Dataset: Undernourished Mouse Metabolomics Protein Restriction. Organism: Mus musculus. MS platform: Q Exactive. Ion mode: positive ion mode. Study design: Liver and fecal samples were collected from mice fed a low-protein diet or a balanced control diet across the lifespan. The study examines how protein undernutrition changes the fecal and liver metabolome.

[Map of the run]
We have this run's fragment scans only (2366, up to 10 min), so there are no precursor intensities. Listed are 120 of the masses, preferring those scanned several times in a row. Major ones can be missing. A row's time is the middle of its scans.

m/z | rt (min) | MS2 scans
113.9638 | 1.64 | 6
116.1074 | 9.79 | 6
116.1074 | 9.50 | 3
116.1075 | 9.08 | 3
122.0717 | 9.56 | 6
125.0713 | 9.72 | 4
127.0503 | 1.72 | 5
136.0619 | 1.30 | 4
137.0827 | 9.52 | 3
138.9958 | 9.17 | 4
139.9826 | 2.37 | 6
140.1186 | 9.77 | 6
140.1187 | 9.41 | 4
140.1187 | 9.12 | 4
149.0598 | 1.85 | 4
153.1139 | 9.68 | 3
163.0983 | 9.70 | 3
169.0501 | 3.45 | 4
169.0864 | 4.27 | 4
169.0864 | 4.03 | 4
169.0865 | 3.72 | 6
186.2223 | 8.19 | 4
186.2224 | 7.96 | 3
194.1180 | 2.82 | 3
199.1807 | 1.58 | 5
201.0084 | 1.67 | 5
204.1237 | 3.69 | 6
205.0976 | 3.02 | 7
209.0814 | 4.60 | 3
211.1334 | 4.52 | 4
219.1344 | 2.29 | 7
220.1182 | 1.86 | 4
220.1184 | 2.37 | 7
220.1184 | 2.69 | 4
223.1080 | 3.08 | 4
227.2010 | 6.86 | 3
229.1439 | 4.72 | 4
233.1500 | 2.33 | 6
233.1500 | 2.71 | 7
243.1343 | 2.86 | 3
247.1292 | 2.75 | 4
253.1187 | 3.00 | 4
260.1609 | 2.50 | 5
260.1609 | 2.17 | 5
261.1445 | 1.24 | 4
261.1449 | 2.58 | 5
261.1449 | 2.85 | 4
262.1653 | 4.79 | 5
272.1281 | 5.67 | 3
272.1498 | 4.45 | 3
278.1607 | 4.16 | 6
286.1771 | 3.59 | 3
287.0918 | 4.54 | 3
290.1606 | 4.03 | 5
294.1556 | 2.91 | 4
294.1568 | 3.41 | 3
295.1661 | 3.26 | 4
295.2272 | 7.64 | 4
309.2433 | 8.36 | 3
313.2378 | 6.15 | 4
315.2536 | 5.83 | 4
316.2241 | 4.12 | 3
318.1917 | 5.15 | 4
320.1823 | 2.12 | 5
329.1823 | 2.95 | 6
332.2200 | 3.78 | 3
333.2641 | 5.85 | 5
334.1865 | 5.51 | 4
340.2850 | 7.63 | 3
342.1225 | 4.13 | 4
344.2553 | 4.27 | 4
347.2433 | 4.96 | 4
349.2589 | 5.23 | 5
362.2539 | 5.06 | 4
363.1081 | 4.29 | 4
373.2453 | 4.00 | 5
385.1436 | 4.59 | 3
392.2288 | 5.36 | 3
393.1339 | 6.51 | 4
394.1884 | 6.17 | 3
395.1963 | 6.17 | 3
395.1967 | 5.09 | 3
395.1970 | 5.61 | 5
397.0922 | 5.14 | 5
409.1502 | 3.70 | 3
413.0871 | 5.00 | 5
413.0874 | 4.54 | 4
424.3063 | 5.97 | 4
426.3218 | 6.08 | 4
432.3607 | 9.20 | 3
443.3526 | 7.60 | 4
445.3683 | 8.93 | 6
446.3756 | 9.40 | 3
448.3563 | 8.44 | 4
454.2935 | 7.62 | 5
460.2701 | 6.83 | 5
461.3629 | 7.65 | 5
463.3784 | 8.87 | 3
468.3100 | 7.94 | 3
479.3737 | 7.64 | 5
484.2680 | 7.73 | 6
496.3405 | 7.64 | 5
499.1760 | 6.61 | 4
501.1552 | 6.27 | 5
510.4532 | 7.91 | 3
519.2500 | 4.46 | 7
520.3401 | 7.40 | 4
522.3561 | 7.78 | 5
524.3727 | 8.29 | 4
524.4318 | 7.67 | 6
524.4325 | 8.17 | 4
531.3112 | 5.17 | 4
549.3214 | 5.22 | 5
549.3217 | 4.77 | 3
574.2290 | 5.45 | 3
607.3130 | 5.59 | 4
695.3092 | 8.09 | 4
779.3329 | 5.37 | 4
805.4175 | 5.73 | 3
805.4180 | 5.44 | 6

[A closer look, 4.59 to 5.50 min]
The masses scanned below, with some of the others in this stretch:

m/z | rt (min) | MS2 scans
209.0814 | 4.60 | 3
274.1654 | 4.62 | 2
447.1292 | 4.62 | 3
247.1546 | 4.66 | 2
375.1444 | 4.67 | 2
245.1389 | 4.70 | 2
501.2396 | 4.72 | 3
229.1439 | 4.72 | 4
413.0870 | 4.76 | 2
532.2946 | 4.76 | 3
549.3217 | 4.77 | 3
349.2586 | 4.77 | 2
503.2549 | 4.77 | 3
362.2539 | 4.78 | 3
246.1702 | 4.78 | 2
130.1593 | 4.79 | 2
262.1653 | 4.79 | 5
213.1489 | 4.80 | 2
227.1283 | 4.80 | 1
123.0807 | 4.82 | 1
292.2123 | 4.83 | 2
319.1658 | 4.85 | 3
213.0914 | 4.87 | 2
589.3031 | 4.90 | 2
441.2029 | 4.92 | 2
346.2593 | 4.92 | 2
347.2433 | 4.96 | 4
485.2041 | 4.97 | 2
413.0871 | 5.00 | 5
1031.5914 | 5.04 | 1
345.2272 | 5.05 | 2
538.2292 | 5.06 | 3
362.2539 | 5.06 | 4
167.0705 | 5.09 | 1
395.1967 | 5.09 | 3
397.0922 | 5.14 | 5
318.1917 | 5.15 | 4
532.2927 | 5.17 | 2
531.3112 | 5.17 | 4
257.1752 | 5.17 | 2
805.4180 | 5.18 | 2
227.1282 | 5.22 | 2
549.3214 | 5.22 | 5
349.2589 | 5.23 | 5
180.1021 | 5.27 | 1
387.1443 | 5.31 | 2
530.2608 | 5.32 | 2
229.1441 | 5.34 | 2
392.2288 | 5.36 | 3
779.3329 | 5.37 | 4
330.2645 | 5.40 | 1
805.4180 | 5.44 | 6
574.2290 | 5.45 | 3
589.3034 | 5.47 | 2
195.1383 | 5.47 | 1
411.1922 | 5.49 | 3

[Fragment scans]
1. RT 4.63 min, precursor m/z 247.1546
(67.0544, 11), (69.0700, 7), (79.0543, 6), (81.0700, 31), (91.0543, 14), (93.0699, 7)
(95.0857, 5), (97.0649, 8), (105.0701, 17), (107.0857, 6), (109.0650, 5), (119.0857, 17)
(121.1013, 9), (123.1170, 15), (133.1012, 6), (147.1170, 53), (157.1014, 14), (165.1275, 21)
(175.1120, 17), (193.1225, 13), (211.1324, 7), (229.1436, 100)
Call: Likely formula C12H22O5 ([M+H]+, ion C12H23O5+). Confidence 0.99.
Structure candidates for C12H22O5 [M+H]+, most likely first: 3-hydroxydodecanedioic acid, O=C(O)CCCCCCCCC(O)CC(=O)O, p=0.43; 6-hydroxydodecanedioic acid, O=C(O)CCCCCC(O)CCCCC(=O)O, p=0.08; 5-hydroxydodecanedioic acid, O=C(O)CCCCCCC(O)CCCC(=O)O, p=0.05; none of these, p=0.44
Peaks: m/z 67.0544 C5H7+; m/z 69.0700 C5H9+; m/z 79.0543 C6H7+; m/z 81.0700 C6H9+; m/z 91.0543 C7H7+; m/z 93.0699 C7H9+; m/z 95.0857 C7H11+; m/z 97.0649 C6H9O+; m/z 105.0701 C8H9+; m/z 107.0857 C8H11+; m/z 109.0650 C7H9O+; m/z 119.0857 C9H11+; m/z 121.1013 C9H13+; m/z 123.1170 C9H15+; m/z 133.1012 C10H13+; m/z 147.1170 C11H15+; m/z 157.1014 C12H13+; m/z 165.1275 C11H17O+; m/z 175.1120 C12H15O+; m/z 193.1225 C12H17O2+ (3 H2O lost); m/z 211.1324 C12H19O3+ (2 H2O lost); m/z 229.1436 C12H21O4+ (H2O lost)

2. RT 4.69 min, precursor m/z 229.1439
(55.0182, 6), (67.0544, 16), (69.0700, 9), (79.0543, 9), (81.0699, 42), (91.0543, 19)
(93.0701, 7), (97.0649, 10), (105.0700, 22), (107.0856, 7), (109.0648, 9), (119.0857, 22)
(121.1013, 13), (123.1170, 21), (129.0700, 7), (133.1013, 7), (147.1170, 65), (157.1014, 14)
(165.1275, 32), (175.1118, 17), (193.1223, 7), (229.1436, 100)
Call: Elutes with scan 1, and the two masses fit one molecule, C12H22O5, as [M+H]+ there and [M+H-H2O]+ here. Without that clue: C12H20O4, seen as [M+H]+: FA 12:2;O2. Only the carbons, unsaturation and extra oxygens of the chain are known. (fatty acid).
Peaks: m/z 55.0182 C3H3O+; m/z 67.0544 C5H7+; m/z 69.0700 C5H9+; m/z 79.0543 C6H7+; m/z 81.0699 C6H9+; m/z 91.0543 C7H7+; m/z 93.0701 C7H9+; m/z 97.0649 C6H9O+; m/z 105.0700 C8H9+; m/z 107.0856 C8H11+; m/z 109.0648 C7H9O+; m/z 119.0857 C9H11+; m/z 121.1013 C9H13+; m/z 123.1170 C9H15+; m/z 129.0700 C10H9+; m/z 133.1013 C10H13+; m/z 147.1170 C11H15+; m/z 157.1014 C12H13+; m/z 165.1275 C11H17O+ (CH2O2 + H2O lost); m/z 175.1118 C12H15O+ (3 H2O lost); m/z 193.1223 C12H17O2+ (2 H2O lost); m/z 229.1436 C12H21O4+ precursor

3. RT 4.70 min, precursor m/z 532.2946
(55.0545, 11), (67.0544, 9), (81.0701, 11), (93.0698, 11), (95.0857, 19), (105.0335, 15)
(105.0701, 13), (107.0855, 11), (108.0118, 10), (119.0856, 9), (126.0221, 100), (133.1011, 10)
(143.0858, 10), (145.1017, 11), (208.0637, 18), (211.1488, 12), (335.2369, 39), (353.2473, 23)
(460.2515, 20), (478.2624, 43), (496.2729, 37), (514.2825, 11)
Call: Likely formula C26H45NO8S ([M+H]+, ion C26H46NO8S+). Confidence 0.97. Likely class: Steroids and steroid derivatives.
Structure candidates for C26H45NO8S [M+H]+, most likely first: CC(CCC(=O)NCCS(=O)(=O)O)C1CCC2C3C(O)CC4C(O)C(O)CCC4(C)C3CC(O)C12C, p=0.09; CC(CCC(=O)NCCS(=O)(=O)O)C1CCC2(O)C3C(O)CC4CC(O)CC(O)C4(C)C3CCC12C, p=0.05; CC(CC(O)C(=O)NCCS(=O)(=O)O)C1CC(O)C2C3C(O)CC4CC(O)CCC4(C)C3CCC12C, p=0.05; CC(CCC(=O)NCCS(=O)(=O)O)C1CCC2C3C(O)C(O)C4CC(O)CCC4(C)C3CC(O)C12C (in silico), p=0.03; none of these, p=0.78
Peaks: m/z 55.0545 C4H7+; m/z 67.0544 C5H7+; m/z 81.0701 C6H9+; m/z 93.0698 C7H9+; m/z 95.0857 C7H11+; m/z 105.0335 C7H5O+; m/z 105.0701 C8H9+; m/z 107.0855 C8H11+; m/z 108.0118 C2H6NO2S+; m/z 119.0856 C9H11+; m/z 126.0221 C2H8NO3S+; m/z 133.1011 C10H13+; m/z 143.0858 C11H11+; m/z 145.1017 C11H13+; m/z 208.0637 C7H14NO4S+; m/z 211.1488 C16H19+; m/z 335.2369 C24H31O+; m/z 353.2473 C24H33O2+; m/z 460.2515 C26H38NO4S+; m/z 478.2624 C26H40NO5S+ (3 H2O lost); m/z 496.2729 C26H42NO6S+ (2 H2O lost); m/z 514.2825 C26H44NO7S+ (H2O lost)

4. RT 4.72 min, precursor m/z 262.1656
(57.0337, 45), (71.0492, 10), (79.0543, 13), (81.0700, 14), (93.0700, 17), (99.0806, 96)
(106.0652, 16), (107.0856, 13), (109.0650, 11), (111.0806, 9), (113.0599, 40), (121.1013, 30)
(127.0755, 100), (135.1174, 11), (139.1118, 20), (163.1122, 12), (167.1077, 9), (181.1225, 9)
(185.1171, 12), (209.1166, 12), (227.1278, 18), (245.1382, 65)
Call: Likely formula C12H20O5 ([M+NH4]+, ion C12H24NO5+). Confidence 0.99.
Peaks: m/z 57.0337 C3H5O+; m/z 71.0492 C4H7O+; m/z 79.0543 C6H7+; m/z 81.0700 C6H9+; m/z 93.0700 C7H9+; m/z 99.0806 C6H11O+; m/z 107.0856 C8H11+; m/z 109.0650 C7H9O+; m/z 111.0806 C7H11O+; m/z 113.0599 C6H9O2+; m/z 121.1013 C9H13+; m/z 127.0755 C7H11O2+; m/z 135.1174 C10H15+; m/z 139.1118 C9H15O+; m/z 163.1122 C11H15O+; m/z 167.1077 C10H15O2+; m/z 181.1225 C11H17O2+; m/z 185.1171 C10H17O3+ (C2H7NO2 lost); m/z 209.1166 C12H17O3+ (2 H2O + NH3 lost); m/z 227.1278 C12H19O4+ (H2O + NH3 lost); m/z 245.1382 C12H21O5+ (NH3 lost)

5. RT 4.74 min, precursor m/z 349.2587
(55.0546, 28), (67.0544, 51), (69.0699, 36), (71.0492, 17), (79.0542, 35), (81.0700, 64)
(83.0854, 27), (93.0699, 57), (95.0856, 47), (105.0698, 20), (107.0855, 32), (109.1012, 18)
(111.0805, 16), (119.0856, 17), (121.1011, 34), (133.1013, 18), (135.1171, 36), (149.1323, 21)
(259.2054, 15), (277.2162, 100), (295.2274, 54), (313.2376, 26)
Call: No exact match. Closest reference: FA 18:1;O2 ([M+H]+ 315.2530), shifted by +34.0055 (+H2O2). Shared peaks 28, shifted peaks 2. So [M+H]+ of C18H36O6. The scaffold is a hypothesis.
Peaks: m/z 55.0546 C4H7+; m/z 67.0544 C5H7+; m/z 69.0699 C5H9+; m/z 71.0492 C4H7O+; m/z 79.0542 C6H7+; m/z 81.0700 C6H9+; m/z 83.0854 C6H11+; m/z 93.0699 C7H9+; m/z 95.0856 C7H11+; m/z 105.0698 C8H9+; m/z 107.0855 C8H11+; m/z 109.1012 C8H13+; m/z 111.0805 C7H11O+; m/z 119.0856 C9H11+; m/z 121.1011 C9H13+; m/z 135.1171 C10H15+; m/z 149.1323 C11H17+; m/z 295.2274 C18H31O3+ (3 H2O lost); m/z 313.2376 C18H33O4+ (2 H2O lost)

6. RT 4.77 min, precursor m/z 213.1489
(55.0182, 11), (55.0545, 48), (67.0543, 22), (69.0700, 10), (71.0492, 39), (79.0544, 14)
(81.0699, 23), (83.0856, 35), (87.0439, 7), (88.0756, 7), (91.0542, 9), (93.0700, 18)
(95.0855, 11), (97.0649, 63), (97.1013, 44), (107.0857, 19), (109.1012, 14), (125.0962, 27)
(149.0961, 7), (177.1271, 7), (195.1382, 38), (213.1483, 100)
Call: Composition C12H21O3+; not identified further. Confidence 1.00.
Peaks: m/z 55.0182 C3H3O+; m/z 55.0545 C4H7+; m/z 67.0543 C5H7+; m/z 69.0700 C5H9+; m/z 71.0492 C4H7O+; m/z 79.0544 C6H7+; m/z 81.0699 C6H9+; m/z 83.0856 C6H11+; m/z 87.0439 C4H7O2+; m/z 91.0542 C7H7+; m/z 93.0700 C7H9+; m/z 95.0855 C7H11+; m/z 97.0649 C6H9O+; m/z 97.1013 C7H13+; m/z 107.0857 C8H11+; m/z 109.1012 C8H13+; m/z 125.0962 C8H13O+ (C4H8O2 lost); m/z 149.0961 C10H13O+; m/z 177.1271 C12H17O+ (2 H2O lost); m/z 195.1382 C12H19O2+ (H2O lost); m/z 213.1483 C12H21O3+ precursor

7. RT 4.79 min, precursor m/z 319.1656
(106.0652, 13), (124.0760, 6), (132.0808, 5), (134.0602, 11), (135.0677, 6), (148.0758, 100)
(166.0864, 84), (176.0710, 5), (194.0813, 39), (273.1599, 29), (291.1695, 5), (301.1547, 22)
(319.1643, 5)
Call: Likely formula C17H22N2O4 ([M+H]+, ion C17H23N2O4+). Confidence 0.95.
Peaks: m/z 106.0652 C7H8N+; m/z 124.0760 C7H10NO+; m/z 132.0808 C9H10N+; m/z 134.0602 C8H8NO+; m/z 148.0758 C9H10NO+; m/z 166.0864 C9H12NO2+; m/z 176.0710 C10H10NO2+; m/z 194.0813 C10H12NO3+; m/z 273.1599 C16H21N2O2+ (CH2O2 lost); m/z 291.1695 C16H23N2O3+ (CO lost); m/z 301.1547 C17H21N2O3+ (H2O lost); m/z 319.1643 C17H23N2O4+ precursor

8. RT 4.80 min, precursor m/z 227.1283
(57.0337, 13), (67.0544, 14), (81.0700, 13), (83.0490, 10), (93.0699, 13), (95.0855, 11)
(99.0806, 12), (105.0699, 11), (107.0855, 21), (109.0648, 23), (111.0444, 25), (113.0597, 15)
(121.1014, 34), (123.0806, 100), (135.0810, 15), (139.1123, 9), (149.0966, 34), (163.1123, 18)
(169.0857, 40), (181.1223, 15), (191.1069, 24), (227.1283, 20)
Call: Comes out with scan 4, and the two masses fit one molecule, C12H20O5, as [M+NH4]+ there and [M+H-H2O]+ here. That would make the ion C12H19O4+.
Peaks: m/z 57.0337 C3H5O+; m/z 67.0544 C5H7+; m/z 81.0700 C6H9+; m/z 83.0490 C5H7O+; m/z 93.0699 C7H9+; m/z 95.0855 C7H11+; m/z 99.0806 C6H11O+; m/z 105.0699 C8H9+; m/z 107.0855 C8H11+; m/z 109.0648 C7H9O+; m/z 111.0444 C6H7O2+; m/z 113.0597 C6H9O2+; m/z 121.1014 C9H13+; m/z 123.0806 C8H11O+; m/z 135.0810 C9H11O+ (C3H8O3 lost); m/z 139.1123 C9H15O+ (C3H4O3 lost); m/z 149.0966 C10H13O+ (C2H6O3 lost); m/z 163.1123 C11H15O+ (CH2O2 + H2O lost); m/z 169.0857 C9H13O3+ (C3H6O lost); m/z 181.1223 C11H17O2+ (CH2O2 lost); m/z 191.1069 C12H15O2+ (2 H2O lost); m/z 227.1283 C12H19O4+ precursor

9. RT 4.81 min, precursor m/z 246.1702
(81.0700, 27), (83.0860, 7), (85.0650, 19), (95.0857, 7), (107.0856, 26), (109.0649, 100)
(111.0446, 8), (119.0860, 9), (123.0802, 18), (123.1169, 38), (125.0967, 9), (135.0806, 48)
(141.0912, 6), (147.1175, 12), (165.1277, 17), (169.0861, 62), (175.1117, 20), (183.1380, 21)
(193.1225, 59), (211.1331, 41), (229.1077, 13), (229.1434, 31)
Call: Comes out with scan 2, and the two masses fit one molecule, C12H20O4, as [M+H]+ there and [M+NH4]+ here. The ion is then C12H24NO4+.
Peaks: m/z 81.0700 C6H9+; m/z 83.0860 C6H11+; m/z 85.0650 C5H9O+; m/z 95.0857 C7H11+; m/z 107.0856 C8H11+; m/z 109.0649 C7H9O+; m/z 111.0446 C6H7O2+; m/z 119.0860 C9H11+; m/z 123.0802 C8H11O+; m/z 123.1169 C9H15+; m/z 125.0967 C8H13O+; m/z 135.0806 C9H11O+; m/z 141.0912 C8H13O2+; m/z 147.1175 C11H15+; m/z 165.1277 C11H17O+; m/z 169.0861 C9H13O3+; m/z 175.1117 C12H15O+; m/z 183.1380 C11H19O2+ (CH5NO2 lost); m/z 193.1225 C12H17O2+ (2 H2O + NH3 lost); m/z 211.1331 C12H19O3+ (H2O + NH3 lost); m/z 229.1434 C12H21O4+ (NH3 lost)

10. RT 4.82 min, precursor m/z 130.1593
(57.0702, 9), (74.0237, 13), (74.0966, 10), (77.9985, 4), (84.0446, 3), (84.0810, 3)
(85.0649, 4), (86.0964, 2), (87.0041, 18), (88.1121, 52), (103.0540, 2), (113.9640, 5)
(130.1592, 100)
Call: Composition C8H20N+; not identified further. Confidence 1.00. Likely class: Organonitrogen compounds.
Peaks: m/z 57.0702 C4H9+ (C4H11N lost); m/z 74.0966 C4H12N+ (C4H8 lost); m/z 86.0964 C5H12N+ (C3H8 lost); m/z 88.1121 C5H14N+ (C3H6 lost); m/z 130.1592 C8H20N+ precursor

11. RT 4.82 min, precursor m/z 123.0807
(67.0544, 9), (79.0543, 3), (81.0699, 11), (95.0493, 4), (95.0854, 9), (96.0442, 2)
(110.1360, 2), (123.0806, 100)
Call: Likely formula C8H10O ([M+H]+, ion C8H11O+). Confidence 0.95. Likely class: Phenols.
Structure candidates for C8H10O [M+H]+, most likely first: 3,4-Xylenol, Cc1ccc(O)cc1C, p=0.08; 2,6-Xylenol, Cc1cccc(C)c1O, p=0.06; 4-Ethylphenol, CCc1ccc(O)cc1, p=0.05; 2,4-dimethylphenol, Cc1ccc(O)c(C)c1, p=0.04; 2,3-dimethylphenol, Cc1cccc(O)c1C, p=0.04; none of these, p=0.73
Peaks: m/z 67.0544 C5H7+ (C3H4O lost); m/z 79.0543 C6H7+ (C2H4O lost); m/z 81.0699 C6H9+ (C2H2O lost); m/z 95.0493 C6H7O+ (C2H4 lost); m/z 95.0854 C7H11+ (CO lost); m/z 123.0806 C8H11O+ precursor

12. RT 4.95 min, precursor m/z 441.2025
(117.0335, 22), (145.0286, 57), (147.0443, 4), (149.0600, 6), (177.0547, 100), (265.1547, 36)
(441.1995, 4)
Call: Tentative: Diferuloyl putrescine (C24H28N2O6, [M+H]+), COc1cc(C=CC(=O)NCCCCNC(=O)C=Cc2ccc(O)c(OC)c2)ccc1O, or a close isomer. Class: Phenols.
Peaks: m/z 117.0335 C8H5O+; m/z 145.0286 C9H5O2+; m/z 149.0600 C9H9O2+; m/z 177.0547 C10H9O3+; m/z 265.1547 C14H21N2O3+; m/z 441.1995 C24H29N2O6+ precursor

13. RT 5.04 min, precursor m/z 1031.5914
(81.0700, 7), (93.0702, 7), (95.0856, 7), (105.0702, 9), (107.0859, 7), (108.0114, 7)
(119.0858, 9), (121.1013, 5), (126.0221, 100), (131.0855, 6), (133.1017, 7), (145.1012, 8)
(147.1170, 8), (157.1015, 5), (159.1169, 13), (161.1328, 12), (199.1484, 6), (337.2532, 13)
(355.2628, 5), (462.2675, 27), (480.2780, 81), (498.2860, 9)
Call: Composition C52H91N2O14S2+; not identified further. Confidence 1.00. Likely class: Steroids and steroid derivatives.
Peaks: m/z 81.0700 C6H9+; m/z 93.0702 C7H9+; m/z 95.0856 C7H11+; m/z 105.0702 C8H9+; m/z 107.0859 C8H11+; m/z 108.0114 C2H6NO2S+; m/z 119.0858 C9H11+; m/z 121.1013 C9H13+; m/z 126.0221 C2H8NO3S+; m/z 131.0855 C10H11+; m/z 133.1017 C10H13+; m/z 145.1012 C11H13+; m/z 147.1170 C11H15+; m/z 157.1015 C12H13+; m/z 159.1169 C12H15+; m/z 161.1328 C12H17+; m/z 199.1484 C15H19+; m/z 355.2628 C24H35O2+; m/z 462.2675 C26H40NO4S+; m/z 480.2780 C26H42NO5S+

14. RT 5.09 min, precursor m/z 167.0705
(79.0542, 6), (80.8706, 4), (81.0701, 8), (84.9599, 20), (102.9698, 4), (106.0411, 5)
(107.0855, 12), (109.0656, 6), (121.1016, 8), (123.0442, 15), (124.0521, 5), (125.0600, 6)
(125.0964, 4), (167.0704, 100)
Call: Composition C9H11O3+; not identified further. Confidence 0.99.
Structure candidates, most likely first: COc1cc(CO)cc(OC)c1O as [M+H-H2O]+, p=0.06; 2,4-Dimethoxybenzaldehyde, COc1ccc(C=O)c(OC)c1 as [M+H]+, p=0.04; none of these, p=0.90
Peaks: m/z 79.0542 C6H7+ (C3H4O3 lost); m/z 81.0701 C6H9+ (C3H2O3 lost); m/z 106.0411 C7H6O+•; m/z 109.0656 C7H9O+ (C2H2O2 lost); m/z 123.0442 C7H7O2+ (C2H4O lost); m/z 124.0521 C7H8O2+•; m/z 125.0600 C7H9O2+ (C2H2O lost); m/z 167.0704 C9H11O3+ precursor

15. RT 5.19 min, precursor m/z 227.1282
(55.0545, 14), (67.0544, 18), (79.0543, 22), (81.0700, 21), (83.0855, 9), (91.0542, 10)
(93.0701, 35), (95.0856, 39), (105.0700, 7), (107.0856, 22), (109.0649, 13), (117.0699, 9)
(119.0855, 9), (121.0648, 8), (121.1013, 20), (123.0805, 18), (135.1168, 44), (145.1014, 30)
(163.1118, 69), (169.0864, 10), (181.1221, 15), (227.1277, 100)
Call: Composition C12H19O4+; not identified further. Confidence 1.00.
Peaks: m/z 55.0545 C4H7+; m/z 67.0544 C5H7+; m/z 79.0543 C6H7+; m/z 81.0700 C6H9+; m/z 83.0855 C6H11+; m/z 91.0542 C7H7+; m/z 93.0701 C7H9+; m/z 95.0856 C7H11+; m/z 105.0700 C8H9+; m/z 107.0856 C8H11+; m/z 109.0649 C7H9O+; m/z 117.0699 C9H9+; m/z 119.0855 C9H11+; m/z 121.0648 C8H9O+; m/z 121.1013 C9H13+; m/z 123.0805 C8H11O+; m/z 135.1168 C10H15+ (C2H4O4 lost); m/z 145.1014 C11H13+; m/z 163.1118 C11H15O+ (CH2O2 + H2O lost); m/z 169.0864 C9H13O3+ (C3H6O lost); m/z 181.1221 C11H17O2+ (CH2O2 lost); m/z 227.1277 C12H19O4+ precursor

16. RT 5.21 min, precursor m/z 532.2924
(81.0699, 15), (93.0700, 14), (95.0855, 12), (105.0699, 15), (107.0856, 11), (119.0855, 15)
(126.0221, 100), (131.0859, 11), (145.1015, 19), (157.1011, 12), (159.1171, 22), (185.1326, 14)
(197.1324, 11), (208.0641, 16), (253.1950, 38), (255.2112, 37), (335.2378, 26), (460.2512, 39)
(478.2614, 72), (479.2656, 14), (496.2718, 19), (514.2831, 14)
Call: Best ion formula, uncertain: C26H46NO8S+. Another ion of the same compound would help confirm this. Confidence 0.54.
Peaks: m/z 81.0699 C6H9+; m/z 93.0700 C7H9+; m/z 95.0855 C7H11+; m/z 105.0699 C8H9+; m/z 107.0856 C8H11+; m/z 119.0855 C9H11+; m/z 126.0221 C2H8NO3S+; m/z 131.0859 C10H11+; m/z 145.1015 C11H13+; m/z 157.1011 C12H13+; m/z 159.1171 C12H15+; m/z 185.1326 C14H17+; m/z 197.1324 C15H17+; m/z 208.0641 C7H14NO4S+; m/z 253.1950 C19H25+; m/z 255.2112 C19H27+; m/z 335.2378 C24H31O+; m/z 460.2512 C26H38NO4S+; m/z 478.2614 C26H40NO5S+ (3 H2O lost); m/z 496.2718 C26H42NO6S+ (2 H2O lost); m/z 514.2831 C26H44NO7S+ (H2O lost)

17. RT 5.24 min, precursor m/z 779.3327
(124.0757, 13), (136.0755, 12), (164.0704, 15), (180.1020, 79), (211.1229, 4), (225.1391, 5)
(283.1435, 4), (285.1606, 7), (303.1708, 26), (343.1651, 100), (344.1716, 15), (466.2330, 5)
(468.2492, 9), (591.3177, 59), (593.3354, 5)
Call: Small ions: 136.0755 C8H10NO+, 124.0757 C7H10NO+.

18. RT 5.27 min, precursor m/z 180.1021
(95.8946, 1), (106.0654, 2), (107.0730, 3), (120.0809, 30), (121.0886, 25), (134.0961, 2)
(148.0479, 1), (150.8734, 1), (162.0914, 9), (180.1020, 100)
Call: Composition C10H14NO2+; not identified further. Confidence 1.00. Likely class: Pyridines and derivatives.
Peaks: m/z 106.0654 C7H8N+ (C3H6O2 lost); m/z 107.0730 C7H9N+•; m/z 120.0809 C8H10N+ (C2H4O2 lost); m/z 121.0886 C8H11N+•; m/z 134.0961 C9H12N+ (CH2O2 lost); m/z 162.0914 C10H12NO+ (H2O lost); m/z 180.1020 C10H14NO2+ precursor

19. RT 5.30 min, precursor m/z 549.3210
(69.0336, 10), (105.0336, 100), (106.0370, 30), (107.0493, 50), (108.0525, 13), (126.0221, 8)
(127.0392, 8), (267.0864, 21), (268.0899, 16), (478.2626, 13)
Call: Likely formula C26H45NO8S ([M+NH4]+, ion C26H49N2O8S+). Confidence 0.86. Likely class: Steroids and steroid derivatives.
Peaks: m/z 69.0336 C4H5O+; m/z 105.0336 C7H5O+; m/z 107.0493 C7H7O+; m/z 126.0221 C2H8NO3S+; m/z 127.0392 C6H7O3+; m/z 267.0864 C13H15O6+; m/z 478.2626 C26H40NO5S+

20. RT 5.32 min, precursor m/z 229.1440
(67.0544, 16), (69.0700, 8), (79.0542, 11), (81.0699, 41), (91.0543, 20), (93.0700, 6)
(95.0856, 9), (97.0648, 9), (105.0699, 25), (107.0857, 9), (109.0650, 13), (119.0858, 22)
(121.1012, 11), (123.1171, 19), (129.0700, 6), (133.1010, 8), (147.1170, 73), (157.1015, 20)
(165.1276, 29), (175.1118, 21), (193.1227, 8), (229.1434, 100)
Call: [M+H]+ of FA 12:2;O2, C12H20O4; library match, given at the level the spectrum supports. The places of the oxygens and of any double bond are not determined. Compound class: fatty acid.
Peaks: m/z 67.0544 C5H7+; m/z 69.0700 C5H9+; m/z 79.0542 C6H7+; m/z 81.0699 C6H9+; m/z 91.0543 C7H7+; m/z 93.0700 C7H9+; m/z 95.0856 C7H11+; m/z 97.0648 C6H9O+; m/z 105.0699 C8H9+; m/z 107.0857 C8H11+; m/z 109.0650 C7H9O+; m/z 119.0858 C9H11+; m/z 121.1012 C9H13+; m/z 123.1171 C9H15+; m/z 129.0700 C10H9+; m/z 133.1010 C10H13+; m/z 147.1170 C11H15+; m/z 157.1015 C12H13+; m/z 165.1276 C11H17O+ (CH2O2 + H2O lost); m/z 175.1118 C12H15O+ (3 H2O lost); m/z 193.1227 C12H17O2+ (2 H2O lost); m/z 229.1434 C12H21O4+ precursor

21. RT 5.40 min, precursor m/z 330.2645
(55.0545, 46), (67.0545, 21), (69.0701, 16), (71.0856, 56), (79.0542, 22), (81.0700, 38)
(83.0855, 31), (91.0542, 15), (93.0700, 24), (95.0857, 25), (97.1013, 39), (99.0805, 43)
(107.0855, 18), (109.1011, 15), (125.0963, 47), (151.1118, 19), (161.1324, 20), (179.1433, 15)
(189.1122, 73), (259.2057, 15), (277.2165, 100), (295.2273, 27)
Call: Composition C18H36NO4+; not identified further. Confidence 1.00. Likely class: Fatty Acyls.
Peaks: m/z 55.0545 C4H7+; m/z 67.0545 C5H7+; m/z 69.0701 C5H9+; m/z 71.0856 C5H11+; m/z 79.0542 C6H7+; m/z 81.0700 C6H9+; m/z 83.0855 C6H11+; m/z 91.0542 C7H7+; m/z 93.0700 C7H9+; m/z 95.0857 C7H11+; m/z 97.1013 C7H13+; m/z 99.0805 C6H11O+; m/z 107.0855 C8H11+; m/z 109.1011 C8H13+; m/z 125.0963 C8H13O+; m/z 151.1118 C10H15O+; m/z 161.1324 C12H17+; m/z 179.1433 C12H19O+; m/z 189.1122 C9H17O4+; m/z 259.2057 C18H27O+; m/z 277.2165 C18H29O2+ (2 H2O + NH3 lost); m/z 295.2273 C18H31O3+ (H2O + NH3 lost)

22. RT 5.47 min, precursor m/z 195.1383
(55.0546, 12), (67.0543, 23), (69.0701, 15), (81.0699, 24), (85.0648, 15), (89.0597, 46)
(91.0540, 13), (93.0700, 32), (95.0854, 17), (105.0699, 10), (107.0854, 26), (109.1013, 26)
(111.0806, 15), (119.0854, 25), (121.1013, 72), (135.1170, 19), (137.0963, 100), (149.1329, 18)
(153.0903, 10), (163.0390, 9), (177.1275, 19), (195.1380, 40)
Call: Composition C12H19O2+; not identified further. Confidence 1.00.
Peaks: m/z 55.0546 C4H7+; m/z 67.0543 C5H7+; m/z 69.0701 C5H9+; m/z 81.0699 C6H9+; m/z 85.0648 C5H9O+; m/z 91.0540 C7H7+; m/z 93.0700 C7H9+; m/z 95.0854 C7H11+; m/z 105.0699 C8H9+ (C4H10O2 lost); m/z 107.0854 C8H11+ (C4H8O2 lost); m/z 109.1013 C8H13+ (C4H6O2 lost); m/z 111.0806 C7H11O+ (C5H8O lost); m/z 119.0854 C9H11+ (C3H8O2 lost); m/z 121.1013 C9H13+ (C3H6O2 lost); m/z 135.1170 C10H15+ (C2H4O2 lost); m/z 137.0963 C9H13O+ (C3H6O lost); m/z 149.1329 C11H17+ (CH2O2 lost); m/z 153.0903 C9H13O2+ (C3H6 lost); m/z 177.1275 C12H17O+ (H2O lost); m/z 195.1380 C12H19O2+ precursor

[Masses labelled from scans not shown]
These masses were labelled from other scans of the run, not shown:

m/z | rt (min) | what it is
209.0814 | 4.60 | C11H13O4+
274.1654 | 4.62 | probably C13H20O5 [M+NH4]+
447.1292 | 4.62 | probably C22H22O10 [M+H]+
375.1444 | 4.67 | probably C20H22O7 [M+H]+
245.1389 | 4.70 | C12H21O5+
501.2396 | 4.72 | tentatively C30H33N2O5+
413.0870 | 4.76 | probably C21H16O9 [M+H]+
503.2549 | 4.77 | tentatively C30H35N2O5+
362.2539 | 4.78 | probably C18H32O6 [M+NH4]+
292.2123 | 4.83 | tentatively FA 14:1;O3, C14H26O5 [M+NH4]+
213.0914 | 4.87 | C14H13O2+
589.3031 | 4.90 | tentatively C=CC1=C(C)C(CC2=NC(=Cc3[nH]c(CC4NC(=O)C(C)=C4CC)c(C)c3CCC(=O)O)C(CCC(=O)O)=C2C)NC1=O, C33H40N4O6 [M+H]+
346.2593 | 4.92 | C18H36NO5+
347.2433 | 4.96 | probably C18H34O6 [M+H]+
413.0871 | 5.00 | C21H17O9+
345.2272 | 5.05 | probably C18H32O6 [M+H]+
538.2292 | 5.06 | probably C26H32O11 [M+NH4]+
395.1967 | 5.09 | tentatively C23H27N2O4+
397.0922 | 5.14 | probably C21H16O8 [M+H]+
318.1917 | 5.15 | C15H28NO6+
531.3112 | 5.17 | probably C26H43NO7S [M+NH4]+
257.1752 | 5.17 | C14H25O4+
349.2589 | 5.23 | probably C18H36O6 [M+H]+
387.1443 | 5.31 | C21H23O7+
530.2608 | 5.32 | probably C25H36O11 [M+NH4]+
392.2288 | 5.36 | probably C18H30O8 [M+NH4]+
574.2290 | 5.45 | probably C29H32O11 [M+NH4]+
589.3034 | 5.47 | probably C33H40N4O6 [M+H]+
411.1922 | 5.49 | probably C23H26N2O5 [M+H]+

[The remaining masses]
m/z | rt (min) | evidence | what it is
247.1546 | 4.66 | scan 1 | probably C12H22O5 [M+H]+
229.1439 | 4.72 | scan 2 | putatively FA 12:2;O2, C12H20O4 [M+H]+
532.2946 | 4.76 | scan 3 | probably C26H45NO8S [M+H]+
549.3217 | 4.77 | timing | probably [M+NH4]+ of the molecule that gives 532.2946 (C26H45NO8S)
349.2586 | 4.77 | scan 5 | probably C18H36O6 [M+H]+
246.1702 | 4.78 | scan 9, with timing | probably [M+NH4]+ of the molecule that gives 229.1439 (putatively FA 12:2;O2)
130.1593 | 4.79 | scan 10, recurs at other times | C8H20N+ (perhaps background, or a peak's tail)
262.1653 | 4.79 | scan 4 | probably C12H20O5 [M+NH4]+
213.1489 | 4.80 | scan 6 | C12H21O3+
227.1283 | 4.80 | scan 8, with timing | probably [M+H-H2O]+ of the molecule that gives 262.1653 (C12H20O5)
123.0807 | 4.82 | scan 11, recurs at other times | probably C8H10O [M+H]+ (perhaps background, or a peak's tail)
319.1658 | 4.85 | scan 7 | probably C17H22N2O4 [M+H]+
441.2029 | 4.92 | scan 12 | tentatively Diferuloyl putrescine or an isomer, C24H28N2O6 [M+H]+
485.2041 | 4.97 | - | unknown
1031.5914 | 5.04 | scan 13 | C52H91N2O14S2+
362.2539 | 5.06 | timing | probably [M+NH4]+ of the molecule that gives 345.2272 (C18H32O6)
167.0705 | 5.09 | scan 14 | C9H11O3+
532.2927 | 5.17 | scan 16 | tentatively C26H46NO8S+
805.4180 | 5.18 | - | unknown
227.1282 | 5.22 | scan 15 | C12H19O4+
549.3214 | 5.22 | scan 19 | probably C26H45NO8S [M+NH4]+
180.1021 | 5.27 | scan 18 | C10H14NO2+
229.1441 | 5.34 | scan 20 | putatively FA 12:2;O2, C12H20O4 [M+H]+
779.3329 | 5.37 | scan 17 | unknown
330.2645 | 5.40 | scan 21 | C18H36NO4+
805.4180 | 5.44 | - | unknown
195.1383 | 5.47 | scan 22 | C12H19O2+

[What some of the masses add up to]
- At 4.72 min, 2 masses probably come from one molecule, putatively FA 12:2;O2 (C12H20O4): 229.1439 [M+H]+ and 246.1702 [M+NH4]+.
- At 4.76 min, 2 masses probably come from one molecule, C26H45NO8S: 532.2946 [M+H]+ and 549.3217 [M+NH4]+.
- At 4.79 min, 2 masses probably come from one molecule, C12H20O5: 262.1653 [M+NH4]+ and 227.1283 [M+H-H2O]+.
- At 5.05 min, 2 masses probably come from one molecule, C18H32O6: 345.2272 [M+H]+ and 362.2539 [M+NH4]+.